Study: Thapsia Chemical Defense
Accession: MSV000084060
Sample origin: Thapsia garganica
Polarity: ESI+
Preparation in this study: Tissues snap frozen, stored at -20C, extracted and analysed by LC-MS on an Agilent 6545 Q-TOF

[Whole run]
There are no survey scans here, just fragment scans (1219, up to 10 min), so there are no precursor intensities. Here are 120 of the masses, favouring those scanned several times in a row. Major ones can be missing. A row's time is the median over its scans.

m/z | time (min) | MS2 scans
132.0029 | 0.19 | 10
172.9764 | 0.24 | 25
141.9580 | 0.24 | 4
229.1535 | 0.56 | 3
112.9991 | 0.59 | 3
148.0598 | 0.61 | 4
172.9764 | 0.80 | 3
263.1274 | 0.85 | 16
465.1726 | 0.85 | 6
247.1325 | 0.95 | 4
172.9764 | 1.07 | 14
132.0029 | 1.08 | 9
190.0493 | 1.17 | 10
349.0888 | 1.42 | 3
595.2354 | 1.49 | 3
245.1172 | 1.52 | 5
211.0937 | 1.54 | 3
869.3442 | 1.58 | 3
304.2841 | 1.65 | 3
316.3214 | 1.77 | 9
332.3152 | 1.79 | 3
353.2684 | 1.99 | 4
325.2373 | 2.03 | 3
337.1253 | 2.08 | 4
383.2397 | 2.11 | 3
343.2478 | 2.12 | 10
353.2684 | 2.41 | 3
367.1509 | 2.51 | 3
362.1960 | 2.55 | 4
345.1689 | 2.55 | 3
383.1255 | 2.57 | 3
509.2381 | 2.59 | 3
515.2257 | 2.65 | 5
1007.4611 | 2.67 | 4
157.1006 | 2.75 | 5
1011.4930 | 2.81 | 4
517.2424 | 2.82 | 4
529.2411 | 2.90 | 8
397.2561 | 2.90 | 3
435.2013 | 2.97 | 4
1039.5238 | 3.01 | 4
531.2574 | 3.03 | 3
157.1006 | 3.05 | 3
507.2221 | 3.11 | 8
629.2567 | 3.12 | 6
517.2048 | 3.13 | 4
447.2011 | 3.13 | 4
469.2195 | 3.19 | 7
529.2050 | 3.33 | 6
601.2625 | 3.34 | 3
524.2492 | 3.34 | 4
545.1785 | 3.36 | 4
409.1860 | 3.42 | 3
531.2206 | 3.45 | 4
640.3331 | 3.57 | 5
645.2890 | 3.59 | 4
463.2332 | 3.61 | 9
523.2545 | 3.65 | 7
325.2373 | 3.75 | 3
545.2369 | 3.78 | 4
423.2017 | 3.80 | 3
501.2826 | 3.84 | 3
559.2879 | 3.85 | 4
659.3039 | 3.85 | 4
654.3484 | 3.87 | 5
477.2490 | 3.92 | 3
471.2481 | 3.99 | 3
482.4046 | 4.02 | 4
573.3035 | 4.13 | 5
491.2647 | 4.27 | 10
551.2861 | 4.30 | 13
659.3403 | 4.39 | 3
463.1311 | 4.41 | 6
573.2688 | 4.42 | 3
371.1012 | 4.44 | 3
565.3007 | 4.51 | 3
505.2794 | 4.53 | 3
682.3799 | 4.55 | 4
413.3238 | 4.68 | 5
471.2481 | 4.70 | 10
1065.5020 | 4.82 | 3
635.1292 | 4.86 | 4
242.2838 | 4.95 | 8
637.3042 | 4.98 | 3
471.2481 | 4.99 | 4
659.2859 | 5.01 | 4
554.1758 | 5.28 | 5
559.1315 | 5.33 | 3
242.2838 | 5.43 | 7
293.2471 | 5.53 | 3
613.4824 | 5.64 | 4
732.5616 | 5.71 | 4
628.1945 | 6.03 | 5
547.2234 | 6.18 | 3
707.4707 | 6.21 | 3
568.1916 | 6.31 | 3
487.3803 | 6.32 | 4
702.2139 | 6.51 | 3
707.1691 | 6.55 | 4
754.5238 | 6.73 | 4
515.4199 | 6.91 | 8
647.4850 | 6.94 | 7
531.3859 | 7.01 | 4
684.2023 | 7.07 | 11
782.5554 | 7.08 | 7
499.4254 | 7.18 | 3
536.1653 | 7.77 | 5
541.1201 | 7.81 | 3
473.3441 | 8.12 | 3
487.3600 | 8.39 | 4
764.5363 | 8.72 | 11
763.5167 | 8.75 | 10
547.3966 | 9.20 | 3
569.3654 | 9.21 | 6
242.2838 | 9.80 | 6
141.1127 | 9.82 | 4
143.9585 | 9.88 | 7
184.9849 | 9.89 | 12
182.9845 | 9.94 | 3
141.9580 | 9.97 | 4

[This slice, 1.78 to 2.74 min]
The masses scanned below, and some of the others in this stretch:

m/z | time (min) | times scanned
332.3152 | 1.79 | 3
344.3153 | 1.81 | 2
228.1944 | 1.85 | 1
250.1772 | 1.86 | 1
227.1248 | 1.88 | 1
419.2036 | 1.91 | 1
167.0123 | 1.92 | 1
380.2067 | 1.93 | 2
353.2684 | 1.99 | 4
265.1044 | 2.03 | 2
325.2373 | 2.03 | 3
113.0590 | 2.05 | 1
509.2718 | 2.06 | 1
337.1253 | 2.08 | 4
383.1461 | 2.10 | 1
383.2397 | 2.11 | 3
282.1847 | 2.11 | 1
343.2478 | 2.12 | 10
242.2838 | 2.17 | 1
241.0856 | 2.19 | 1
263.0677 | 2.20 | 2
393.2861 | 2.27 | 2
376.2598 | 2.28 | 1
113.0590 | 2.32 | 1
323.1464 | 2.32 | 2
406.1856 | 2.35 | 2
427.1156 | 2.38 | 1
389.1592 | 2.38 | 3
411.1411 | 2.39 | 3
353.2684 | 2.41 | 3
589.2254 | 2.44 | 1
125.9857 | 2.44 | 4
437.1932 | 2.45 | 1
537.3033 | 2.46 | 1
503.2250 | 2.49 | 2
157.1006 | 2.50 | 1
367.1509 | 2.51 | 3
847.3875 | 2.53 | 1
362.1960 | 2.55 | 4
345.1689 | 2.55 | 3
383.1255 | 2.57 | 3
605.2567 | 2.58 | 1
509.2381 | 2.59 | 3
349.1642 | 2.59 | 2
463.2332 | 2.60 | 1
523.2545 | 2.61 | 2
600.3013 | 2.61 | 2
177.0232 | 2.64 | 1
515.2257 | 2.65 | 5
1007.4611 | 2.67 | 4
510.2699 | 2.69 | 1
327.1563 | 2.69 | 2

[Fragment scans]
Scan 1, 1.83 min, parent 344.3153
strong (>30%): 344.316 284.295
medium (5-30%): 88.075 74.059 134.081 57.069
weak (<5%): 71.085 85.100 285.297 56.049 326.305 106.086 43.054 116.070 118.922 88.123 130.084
Level 3: related to the [M+H]+ ion of a known compound, CCCCCCCCCCCCCCCCNC(CO)C(=O)O, with +CH2 (+14.0157 Da). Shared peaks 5, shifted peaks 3. So [M+H]+ of C20H41NO3. The formula is firmer than the structure.
Assigned peaks:
344.316 C20H42NO3+ (precursor)
326.305 C20H40NO2+ (loss of H2O)
284.295 C18H38NO+ (loss of C2H4O2)
88.075 C4H10NO+
85.100 C6H13+
74.059 C3H8NO+
71.085 C5H11+
57.069 C4H9+

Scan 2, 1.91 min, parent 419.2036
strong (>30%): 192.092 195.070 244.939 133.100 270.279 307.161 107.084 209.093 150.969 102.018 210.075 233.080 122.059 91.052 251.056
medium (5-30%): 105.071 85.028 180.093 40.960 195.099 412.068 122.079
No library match. Formula: undetermined. Small ions: 105.071 C8H9+, 102.018 C3H4NO3+, 85.028 C4H5O2+.

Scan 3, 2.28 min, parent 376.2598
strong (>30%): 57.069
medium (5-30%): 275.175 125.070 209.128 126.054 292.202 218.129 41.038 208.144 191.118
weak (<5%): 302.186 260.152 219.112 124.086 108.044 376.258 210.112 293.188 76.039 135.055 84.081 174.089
[M+H]+ of C21H33N3O3, probably CC(C)(C)C(=O)Nc1cc(NC(=O)C(C)(C)C)cc(NC(=O)C(C)(C)C)c1.
Assigned peaks:
376.258 C21H34N3O3+ (precursor)
302.186 C17H24N3O2+ (loss of C4H10O)
292.202 C16H26N3O2+ from *Nc1cc(NC(=O)C(C)(C)C)cc(NC(=O)C(C)(C)C)c1
275.175 C16H23N2O2+ from *c1cc(NC(=O)C(C)(C)C)cc(NC(=O)C(C)(C)C)c1
218.129 C12H16N3O+
209.128 C11H17N2O2+
208.144 C11H18N3O+
191.118 C11H15N2O+
126.054 C6H8NO2+
125.070 C6H9N2O+
57.069 C4H9+ from *C(C)(C)C
41.038 C3H5+
Ranked candidates for C21H33N3O3 [M+H]+:
73% CC(C)(C)C(=O)Nc1cc(NC(=O)C(C)(C)C)cc(NC(=O)C(C)(C)C)c1
27% something else

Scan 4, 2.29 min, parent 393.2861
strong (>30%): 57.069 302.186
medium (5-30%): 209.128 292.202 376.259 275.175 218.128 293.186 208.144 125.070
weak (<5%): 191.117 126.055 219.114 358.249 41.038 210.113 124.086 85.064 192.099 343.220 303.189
Appears at about the same time as scan 3, and together they fit one molecule, C21H33N3O3, as [M+H]+ there and [M+NH4]+ here. [M+NH4]+ of C21H33N3O3, probably CC(C)(C)C(=O)Nc1cc(NC(=O)C(C)(C)C)cc(NC(=O)C(C)(C)C)c1.
Assigned peaks:
376.259 C21H34N3O3+ (loss of NH3)
302.186 C19H26O3+•
293.186 C16H25N2O3+
292.202 C16H26N3O2+ from *Nc1cc(NC(=O)C(C)(C)C)cc(NC(=O)C(C)(C)C)c1
275.175 C16H23N2O2+ from *c1cc(NC(=O)C(C)(C)C)cc(NC(=O)C(C)(C)C)c1
218.128 C12H16N3O+
209.128 C11H17N2O2+
208.144 C11H18N3O+
191.117 C11H15N2O+
126.055 C6H8NO2+
125.070 C6H9N2O+
57.069 C4H9+ from *C(C)(C)C
Ranked candidates for C21H33N3O3 [M+NH4]+:
71% CC(C)(C)C(=O)Nc1cc(NC(=O)C(C)(C)C)cc(NC(=O)C(C)(C)C)c1
4% CC(C)(C)C(=O)Nc1cccc(NC(=O)C(C)(C)C)c1NC(=O)C(C)(C)C
25% something else

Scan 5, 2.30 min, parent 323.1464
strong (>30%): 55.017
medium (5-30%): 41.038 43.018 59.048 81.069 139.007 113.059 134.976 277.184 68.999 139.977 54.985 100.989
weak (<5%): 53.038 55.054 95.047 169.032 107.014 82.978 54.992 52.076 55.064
Best ion formula, uncertain: C15H24NaO6+. This scan alone may not settle the call.
Assigned peaks:
113.059 C6H9O2+
81.069 C6H9+
59.048 C3H7O+
55.054 C4H7+
55.017 C3H3O+
53.038 C4H5+
43.018 C2H3O+
41.038 C3H5+
Ranked candidates for C15H24O6 [M+Na]+:
25% 2-[2-(2-prop-2-enoyloxypropoxy)propoxy]propyl prop-2-enoate, C=CC(=O)OCC(C)OCC(C)OCC(C)OC(=O)C=C
4% C=CC(=O)OC(C)COCC(C)OCC(C)OC(=O)C=C
3% C=CC(=O)OCCOCC(C)(C)COCCOC(=O)C=C
68% something else

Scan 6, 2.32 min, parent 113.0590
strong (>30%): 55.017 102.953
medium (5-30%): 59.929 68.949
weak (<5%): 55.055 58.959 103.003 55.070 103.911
Composition C6H9O2+; not identified further. This scan alone may not settle the call.
Assigned peaks:
55.055 C4H7+ (loss of C2H2O2)
55.017 C3H3O+ (loss of C3H6O)

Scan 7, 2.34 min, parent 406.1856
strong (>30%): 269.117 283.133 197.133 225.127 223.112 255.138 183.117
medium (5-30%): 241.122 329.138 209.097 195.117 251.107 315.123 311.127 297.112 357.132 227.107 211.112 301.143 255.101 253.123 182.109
Likely calcium adduct ion: CaC17H34O8+.

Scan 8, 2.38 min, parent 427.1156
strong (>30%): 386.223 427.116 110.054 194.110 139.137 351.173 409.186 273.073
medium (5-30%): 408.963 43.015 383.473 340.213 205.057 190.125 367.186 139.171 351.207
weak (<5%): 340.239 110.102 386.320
Best ion formula, uncertain: C21H24KO7+. Another ion of the same compound would help confirm this. Some main peaks are unassigned, so the spectrum may be mixed.

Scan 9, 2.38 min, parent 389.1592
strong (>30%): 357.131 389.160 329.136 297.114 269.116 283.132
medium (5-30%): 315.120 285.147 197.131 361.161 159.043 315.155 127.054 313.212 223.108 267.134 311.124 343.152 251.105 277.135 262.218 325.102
Best ion formula, uncertain: C21H25O7+. This scan alone may not settle the call.
Assigned peaks:
389.160 C21H25O7+ (precursor)
361.161 C20H25O6+ (loss of CO)
357.131 C20H21O6+ (loss of CH4O)
343.152 C20H23O5+ (loss of CH2O2)
329.136 C19H21O5+ (loss of C2H4O2)
315.120 C18H19O5+ (loss of C3H6O2)
311.124 C19H19O4+ (loss of C2H6O3)
285.147 C18H21O3+
283.132 C18H19O3+
269.116 C17H17O3+
251.105 C17H15O2+
197.131 C15H17+
159.043 C10H7O2+
127.054 C10H7+

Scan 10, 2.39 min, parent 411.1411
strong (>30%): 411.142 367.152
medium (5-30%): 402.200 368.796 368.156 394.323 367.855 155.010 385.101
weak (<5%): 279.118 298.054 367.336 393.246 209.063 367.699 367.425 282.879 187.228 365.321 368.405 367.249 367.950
Best ion formula, uncertain: C21H24NaO7+.
Assigned peaks:
411.142 C21H24NaO7+ (precursor)
367.152 C20H24NaO5+ (loss of CO2)
279.118 C13H20NaO5+

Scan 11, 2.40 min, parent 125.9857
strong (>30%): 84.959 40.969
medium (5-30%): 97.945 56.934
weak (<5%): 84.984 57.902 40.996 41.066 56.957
Likely inorganic or metal-containing ion.

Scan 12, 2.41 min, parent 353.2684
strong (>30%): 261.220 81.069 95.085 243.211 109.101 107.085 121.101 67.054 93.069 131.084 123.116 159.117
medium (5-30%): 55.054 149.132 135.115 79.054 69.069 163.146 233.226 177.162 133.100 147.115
A weak lead: MG 18:3, C21H36O4, [M+H]+.
Assigned peaks:
261.220 C18H29O+ (loss of C3H8O3)
243.211 C18H27+
233.226 C17H29+
159.117 C12H15+
149.132 C11H17+
135.115 C10H15+
133.100 C10H13+
131.084 C10H11+
123.116 C9H15+
121.101 C9H13+
109.101 C8H13+
107.085 C8H11+
95.085 C7H11+
93.069 C7H9+
81.069 C6H9+
79.054 C6H7+
69.069 C5H9+
67.054 C5H7+
55.054 C4H7+

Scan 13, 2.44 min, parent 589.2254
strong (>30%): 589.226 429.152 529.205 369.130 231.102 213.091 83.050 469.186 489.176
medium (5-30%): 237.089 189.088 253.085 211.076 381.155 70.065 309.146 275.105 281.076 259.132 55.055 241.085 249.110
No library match. Formula: undetermined. Precursor loses C2H4O2 to 529.205. Small ions: 83.050 C5H7O+, 70.065 C4H8N+, 55.055 C4H7+. Possible markers: 70.065 (proline immonium).

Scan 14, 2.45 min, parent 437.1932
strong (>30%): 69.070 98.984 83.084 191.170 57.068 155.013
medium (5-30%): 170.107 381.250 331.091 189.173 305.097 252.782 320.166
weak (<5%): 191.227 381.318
Best ion formula, uncertain: C24H30NaO6+. This scan alone may not settle the call.
Assigned peaks:
305.097 C14H18NaO6+
69.070 C5H9+

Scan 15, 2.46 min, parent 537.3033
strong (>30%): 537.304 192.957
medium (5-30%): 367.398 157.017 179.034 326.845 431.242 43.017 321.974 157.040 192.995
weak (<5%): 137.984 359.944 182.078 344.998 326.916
Best ion formula, uncertain: C27H46NaO9+. This scan alone may not settle the call.

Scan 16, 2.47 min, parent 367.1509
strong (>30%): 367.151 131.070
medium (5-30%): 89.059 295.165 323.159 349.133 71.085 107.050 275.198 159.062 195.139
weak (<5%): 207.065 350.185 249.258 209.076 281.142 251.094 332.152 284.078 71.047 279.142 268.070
Best ion formula, uncertain: C20H24NaO5+.
Assigned peaks:
367.151 C20H24NaO5+ (precursor)
323.159 C19H24NaO3+ (loss of CO2)
295.165 C18H24NaO2+ (loss of C2O3)
209.076 C9H14NaO4+
207.065 C11H11O4+
195.139 C12H19O2+
159.062 C5H12NaO4+
131.070 C6H11O3+
107.050 C7H7O+
71.085 C5H11+

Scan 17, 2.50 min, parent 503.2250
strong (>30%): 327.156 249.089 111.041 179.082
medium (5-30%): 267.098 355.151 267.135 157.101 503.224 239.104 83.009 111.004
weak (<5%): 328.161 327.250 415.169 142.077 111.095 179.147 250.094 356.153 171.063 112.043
Best ion formula, uncertain: C25H36NaO9+. Another ion of the same compound would help confirm this.
Assigned peaks:
503.224 C25H36NaO9+ (precursor)
355.151 C19H24NaO5+
267.135 C16H20NaO2+
267.098 C15H16NaO3+
239.104 C14H16NaO2+
157.101 C12H13+
111.041 C4H8NaO2+
111.004 C3H4NaO3+
83.009 C2H4NaO2+

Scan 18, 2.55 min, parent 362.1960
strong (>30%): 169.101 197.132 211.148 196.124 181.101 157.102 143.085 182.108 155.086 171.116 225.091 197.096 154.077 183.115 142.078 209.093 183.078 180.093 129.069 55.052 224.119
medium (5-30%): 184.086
Likely calcium adduct ion: CaC16H34O6+.

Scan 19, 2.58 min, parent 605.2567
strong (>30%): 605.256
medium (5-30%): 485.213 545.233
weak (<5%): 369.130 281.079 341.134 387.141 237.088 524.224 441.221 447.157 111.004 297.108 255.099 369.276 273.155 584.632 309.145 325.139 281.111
Likely formula C29H42O12 ([M+Na]+, ion C29H42NaO12+).
Assigned peaks:
605.256 C29H42NaO12+ (precursor)
545.233 C27H38NaO10+ (loss of C2H4O2)
441.221 C24H34NaO6+
369.130 C19H22NaO6+
341.134 C18H22NaO5+
297.108 C16H18NaO4+
111.004 C3H4NaO3+

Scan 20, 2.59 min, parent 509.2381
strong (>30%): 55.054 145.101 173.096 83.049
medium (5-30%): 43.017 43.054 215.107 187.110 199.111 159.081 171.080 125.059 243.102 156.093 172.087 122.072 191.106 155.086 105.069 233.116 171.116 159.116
Tentatively Nortrilobolide, CC=C(C)C(=O)OC1CC2C(=C1C)C1OC(=O)C(C)(O)C1(O)C(OC(=O)CCC)CC2(C)OC(C)=O (C26H36O10, [M+H]+).
Assigned peaks:
243.102 C15H15O3+
233.116 C14H17O3+
215.107 C14H15O2+
199.111 C14H15O+
191.106 C12H15O2+
187.110 C13H15O+
173.096 C12H13O+
171.116 C13H15+
171.080 C12H11O+
159.116 C12H15+
159.081 C11H11O+
145.101 C11H13+
125.059 C7H9O2+
105.069 C8H9+
83.049 C5H7O+
55.054 C4H7+
43.054 C3H7+
43.017 C2H3O+
Ranked candidates for C26H36O10 [M+H]+:
60% Nortrilobolide, CC=C(C)C(=O)OC1CC2C(=C1C)C1OC(=O)C(C)(O)C1(O)C(OC(=O)CCC)CC2(C)OC(C)=O
40% something else

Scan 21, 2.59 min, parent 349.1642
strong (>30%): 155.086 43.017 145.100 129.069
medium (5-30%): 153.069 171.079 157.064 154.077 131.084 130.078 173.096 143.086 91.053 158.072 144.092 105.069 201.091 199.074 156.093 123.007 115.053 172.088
Composition C19H25O6+; not identified further. This scan alone may not settle the call.
Assigned peaks:
201.091 C13H13O2+
199.074 C13H11O2+
173.096 C12H13O+
171.079 C12H11O+
158.072 C11H10O+•
157.064 C11H9O+
155.086 C12H11+
154.077 C12H10+•
153.069 C12H9+
145.100 C11H13+
144.092 C11H12+•
143.086 C11H11+
131.084 C10H11+
130.078 C10H10+•
129.069 C10H9+
115.053 C9H7+
105.069 C8H9+
91.053 C7H7+
43.017 C2H3O+

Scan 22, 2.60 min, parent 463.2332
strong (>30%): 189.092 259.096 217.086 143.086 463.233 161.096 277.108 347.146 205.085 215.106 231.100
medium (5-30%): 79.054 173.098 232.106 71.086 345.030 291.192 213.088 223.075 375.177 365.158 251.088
Best ion formula, uncertain: C25H35O8+. This scan alone may not settle the call.
Assigned peaks:
463.233 C25H35O8+ (precursor)
375.177 C21H27O6+ (loss of C4H8O2)
365.158 C19H25O7+ (loss of C6H10O)
347.146 C19H23O6+
277.108 C15H17O5+
259.096 C15H15O4+
231.100 C14H15O3+
223.075 C15H11O2+
217.086 C13H13O3+
215.106 C14H15O2+
205.085 C12H13O3+
189.092 C12H13O2+
161.096 C11H13O+
143.086 C11H11+
79.054 C6H7+
71.086 C5H11+

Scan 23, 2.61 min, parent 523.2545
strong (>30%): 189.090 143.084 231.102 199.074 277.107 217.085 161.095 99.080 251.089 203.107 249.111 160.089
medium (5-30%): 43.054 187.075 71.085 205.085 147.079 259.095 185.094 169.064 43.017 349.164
Likely formula C27H38O10 ([M+H]+, ion C27H39O10+).
Assigned peaks:
349.164 C19H25O6+
277.107 C15H17O5+
259.095 C15H15O4+
251.089 C13H15O5+
249.111 C14H17O4+
231.102 C14H15O3+
217.085 C13H13O3+
205.085 C12H13O3+
203.107 C13H15O2+
199.074 C13H11O2+
189.090 C12H13O2+
187.075 C12H11O2+
185.094 C13H13O+
169.064 C12H9O+
161.095 C11H13O+
160.089 C11H12O+•
143.084 C11H11+
99.080 C6H11O+
71.085 C5H11+
43.054 C3H7+
43.017 C2H3O+

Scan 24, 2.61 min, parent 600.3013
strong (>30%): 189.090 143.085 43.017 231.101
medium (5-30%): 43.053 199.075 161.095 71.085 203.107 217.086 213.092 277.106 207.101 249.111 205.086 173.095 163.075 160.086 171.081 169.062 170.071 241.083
Appears at about the same time as scan 19, and the two masses fit one molecule, C29H42O12, as [M+Na]+ there and [M+NH4]+ here. That would make the ion C29H46NO12+.
Assigned peaks:
277.106 C15H17O5+
249.111 C14H17O4+
231.101 C14H15O3+
217.086 C13H13O3+
207.101 C12H15O3+
205.086 C12H13O3+
203.107 C13H15O2+
199.075 C13H11O2+
189.090 C12H13O2+
173.095 C12H13O+
163.075 C10H11O2+
161.095 C11H13O+
143.085 C11H11+
71.085 C5H11+
43.053 C3H7+
43.017 C2H3O+

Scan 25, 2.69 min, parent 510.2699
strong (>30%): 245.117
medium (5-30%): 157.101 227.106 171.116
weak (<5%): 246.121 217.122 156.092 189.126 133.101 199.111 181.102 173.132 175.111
Likely formula C26H36O9 ([M+NH4]+, ion C26H40NO9+).
Assigned peaks:
245.117 C15H17O3+
227.106 C15H15O2+
217.122 C14H17O2+
171.116 C13H15+
157.101 C12H13+

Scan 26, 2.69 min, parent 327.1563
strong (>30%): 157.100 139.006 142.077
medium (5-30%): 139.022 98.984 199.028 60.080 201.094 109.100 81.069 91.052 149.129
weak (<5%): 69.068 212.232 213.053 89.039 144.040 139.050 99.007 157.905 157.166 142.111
Best ion formula, uncertain: C18H24NaO4+.
Assigned peaks:
157.100 C12H13+
142.077 C11H10+•
81.069 C6H9+
Ranked candidates for C18H24O4 [M+Na]+:
14% Estetrol, CC12CCC3c4ccc(O)cc4CCC3C1C(O)C(O)C2O
3% (1-acetyloxy-2-benzylhept-2-enyl) acetate, CCCCC=C(Cc1ccccc1)C(OC(C)=O)OC(C)=O
83% something else

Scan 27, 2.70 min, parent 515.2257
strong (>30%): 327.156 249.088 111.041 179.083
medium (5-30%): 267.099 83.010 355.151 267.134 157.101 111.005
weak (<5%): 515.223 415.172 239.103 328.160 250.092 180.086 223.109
Elutes with scan 25, and the two masses fit one molecule, C26H36O9, as [M+NH4]+ there and [M+Na]+ here. Without that clue: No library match. Candidate ion formulas, none certain: C26H36NaO9+, score 0.33. Small ions: 157.101 C12H13+.

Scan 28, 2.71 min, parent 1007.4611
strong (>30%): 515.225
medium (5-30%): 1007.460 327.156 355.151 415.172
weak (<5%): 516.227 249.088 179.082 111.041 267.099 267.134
Elutes with scan 25, and together they fit one molecule, C26H36O9, as [M+NH4]+ there and [2M+Na]+ here. That would make the ion C52H72NaO18+.

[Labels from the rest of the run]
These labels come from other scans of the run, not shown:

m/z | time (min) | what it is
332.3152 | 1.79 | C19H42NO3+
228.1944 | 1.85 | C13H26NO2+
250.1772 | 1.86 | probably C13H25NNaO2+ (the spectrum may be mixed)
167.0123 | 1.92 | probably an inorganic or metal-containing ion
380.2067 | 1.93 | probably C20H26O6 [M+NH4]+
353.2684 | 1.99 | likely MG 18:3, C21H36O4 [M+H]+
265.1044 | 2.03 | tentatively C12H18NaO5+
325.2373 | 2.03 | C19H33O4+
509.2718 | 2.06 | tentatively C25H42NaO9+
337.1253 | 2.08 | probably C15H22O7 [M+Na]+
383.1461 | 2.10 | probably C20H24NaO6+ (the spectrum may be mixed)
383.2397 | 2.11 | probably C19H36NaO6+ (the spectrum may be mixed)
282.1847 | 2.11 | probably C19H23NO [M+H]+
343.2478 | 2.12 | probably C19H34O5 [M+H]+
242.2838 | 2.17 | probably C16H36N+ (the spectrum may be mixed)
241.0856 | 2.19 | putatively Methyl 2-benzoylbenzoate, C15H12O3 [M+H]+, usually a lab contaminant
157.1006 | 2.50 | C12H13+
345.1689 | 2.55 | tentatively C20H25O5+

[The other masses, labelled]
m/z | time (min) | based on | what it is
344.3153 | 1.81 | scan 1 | probably C20H41NO3 [M+H]+
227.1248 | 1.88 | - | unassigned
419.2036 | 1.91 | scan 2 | unassigned
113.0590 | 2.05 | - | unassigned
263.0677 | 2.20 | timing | probably [M+Na]+ of the molecule that gives 241.0856 (putatively Methyl 2-benzoylbenzoate), usually a lab contaminant
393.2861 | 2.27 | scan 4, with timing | probably [M+NH4]+ of the molecule that gives 376.2598 (C21H33N3O3), usually a lab contaminant
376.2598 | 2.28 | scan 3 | likely CC(C)(C)C(=O)Nc1cc(NC(=O)C(C)(C)C)cc(NC(=O)C(C)(C)C)c1, C21H33N3O3 [M+H]+, usually a lab contaminant
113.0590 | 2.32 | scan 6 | probably C6H9O2+
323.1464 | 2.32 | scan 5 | tentatively C15H24NaO6+
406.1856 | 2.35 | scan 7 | probably a calcium adduct ion
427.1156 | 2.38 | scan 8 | tentatively C21H24KO7+ (the spectrum may be mixed)
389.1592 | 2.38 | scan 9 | tentatively C21H25O7+
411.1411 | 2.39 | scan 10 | tentatively C21H24NaO7+
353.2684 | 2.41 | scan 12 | tentatively MG 18:3, C21H36O4 [M+H]+
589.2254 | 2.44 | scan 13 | unassigned
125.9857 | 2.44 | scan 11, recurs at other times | probably an inorganic or metal-containing ion (perhaps background, or a peak's tail)
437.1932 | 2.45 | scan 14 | tentatively C24H30NaO6+
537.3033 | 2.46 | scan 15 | tentatively C27H46NaO9+
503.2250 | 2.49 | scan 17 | tentatively C25H36NaO9+
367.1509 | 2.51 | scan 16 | tentatively C20H24NaO5+
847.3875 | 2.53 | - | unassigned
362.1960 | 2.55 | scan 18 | probably a calcium adduct ion
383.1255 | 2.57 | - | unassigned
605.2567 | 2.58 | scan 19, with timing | probably [M+Na]+ of the molecule that gives 600.3013 (C29H42O12)
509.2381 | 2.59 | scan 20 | tentatively Nortrilobolide, C26H36O10 [M+H]+
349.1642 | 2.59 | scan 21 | probably C19H25O6+
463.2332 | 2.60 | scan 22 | tentatively C25H35O8+
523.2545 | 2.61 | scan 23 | probably C27H38O10 [M+H]+
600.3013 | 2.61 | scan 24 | probably C29H42O12 [M+NH4]+
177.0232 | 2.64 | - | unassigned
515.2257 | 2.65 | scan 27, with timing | probably [M+Na]+ of the molecule that gives 510.2699 (C26H36O9)
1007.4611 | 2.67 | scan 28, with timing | probably [2M+Na]+ of the molecule that gives 510.2699 (C26H36O9)
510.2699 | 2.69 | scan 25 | probably C26H36O9 [M+NH4]+
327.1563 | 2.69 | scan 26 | tentatively C18H24NaO4+

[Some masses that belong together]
- At 2.19 min, 2 masses probably come from one molecule, putatively Methyl 2-benzoylbenzoate (C15H12O3), usually a lab contaminant: 241.0856 [M+H]+ and 263.0677 [M+Na]+.
- At 2.28 min, 2 masses probably come from one molecule, likely CC(C)(C)C(=O)Nc1cc(NC(=O)C(C)(C)C)cc(NC(=O)C(C)(C)C)c1 (C21H33N3O3), usually a lab contaminant: 376.2598 [M+H]+ and 393.2861 [M+NH4]+.
- At 2.61 min, 2 masses probably come from one molecule, C29H42O12: 600.3013 [M+NH4]+ and 605.2567 [M+Na]+.
- At 2.69 min, 3 masses probably come from one molecule, C26H36O9: 510.2699 [M+NH4]+, 515.2257 [M+Na]+ and 1007.4611 [2M+Na]+.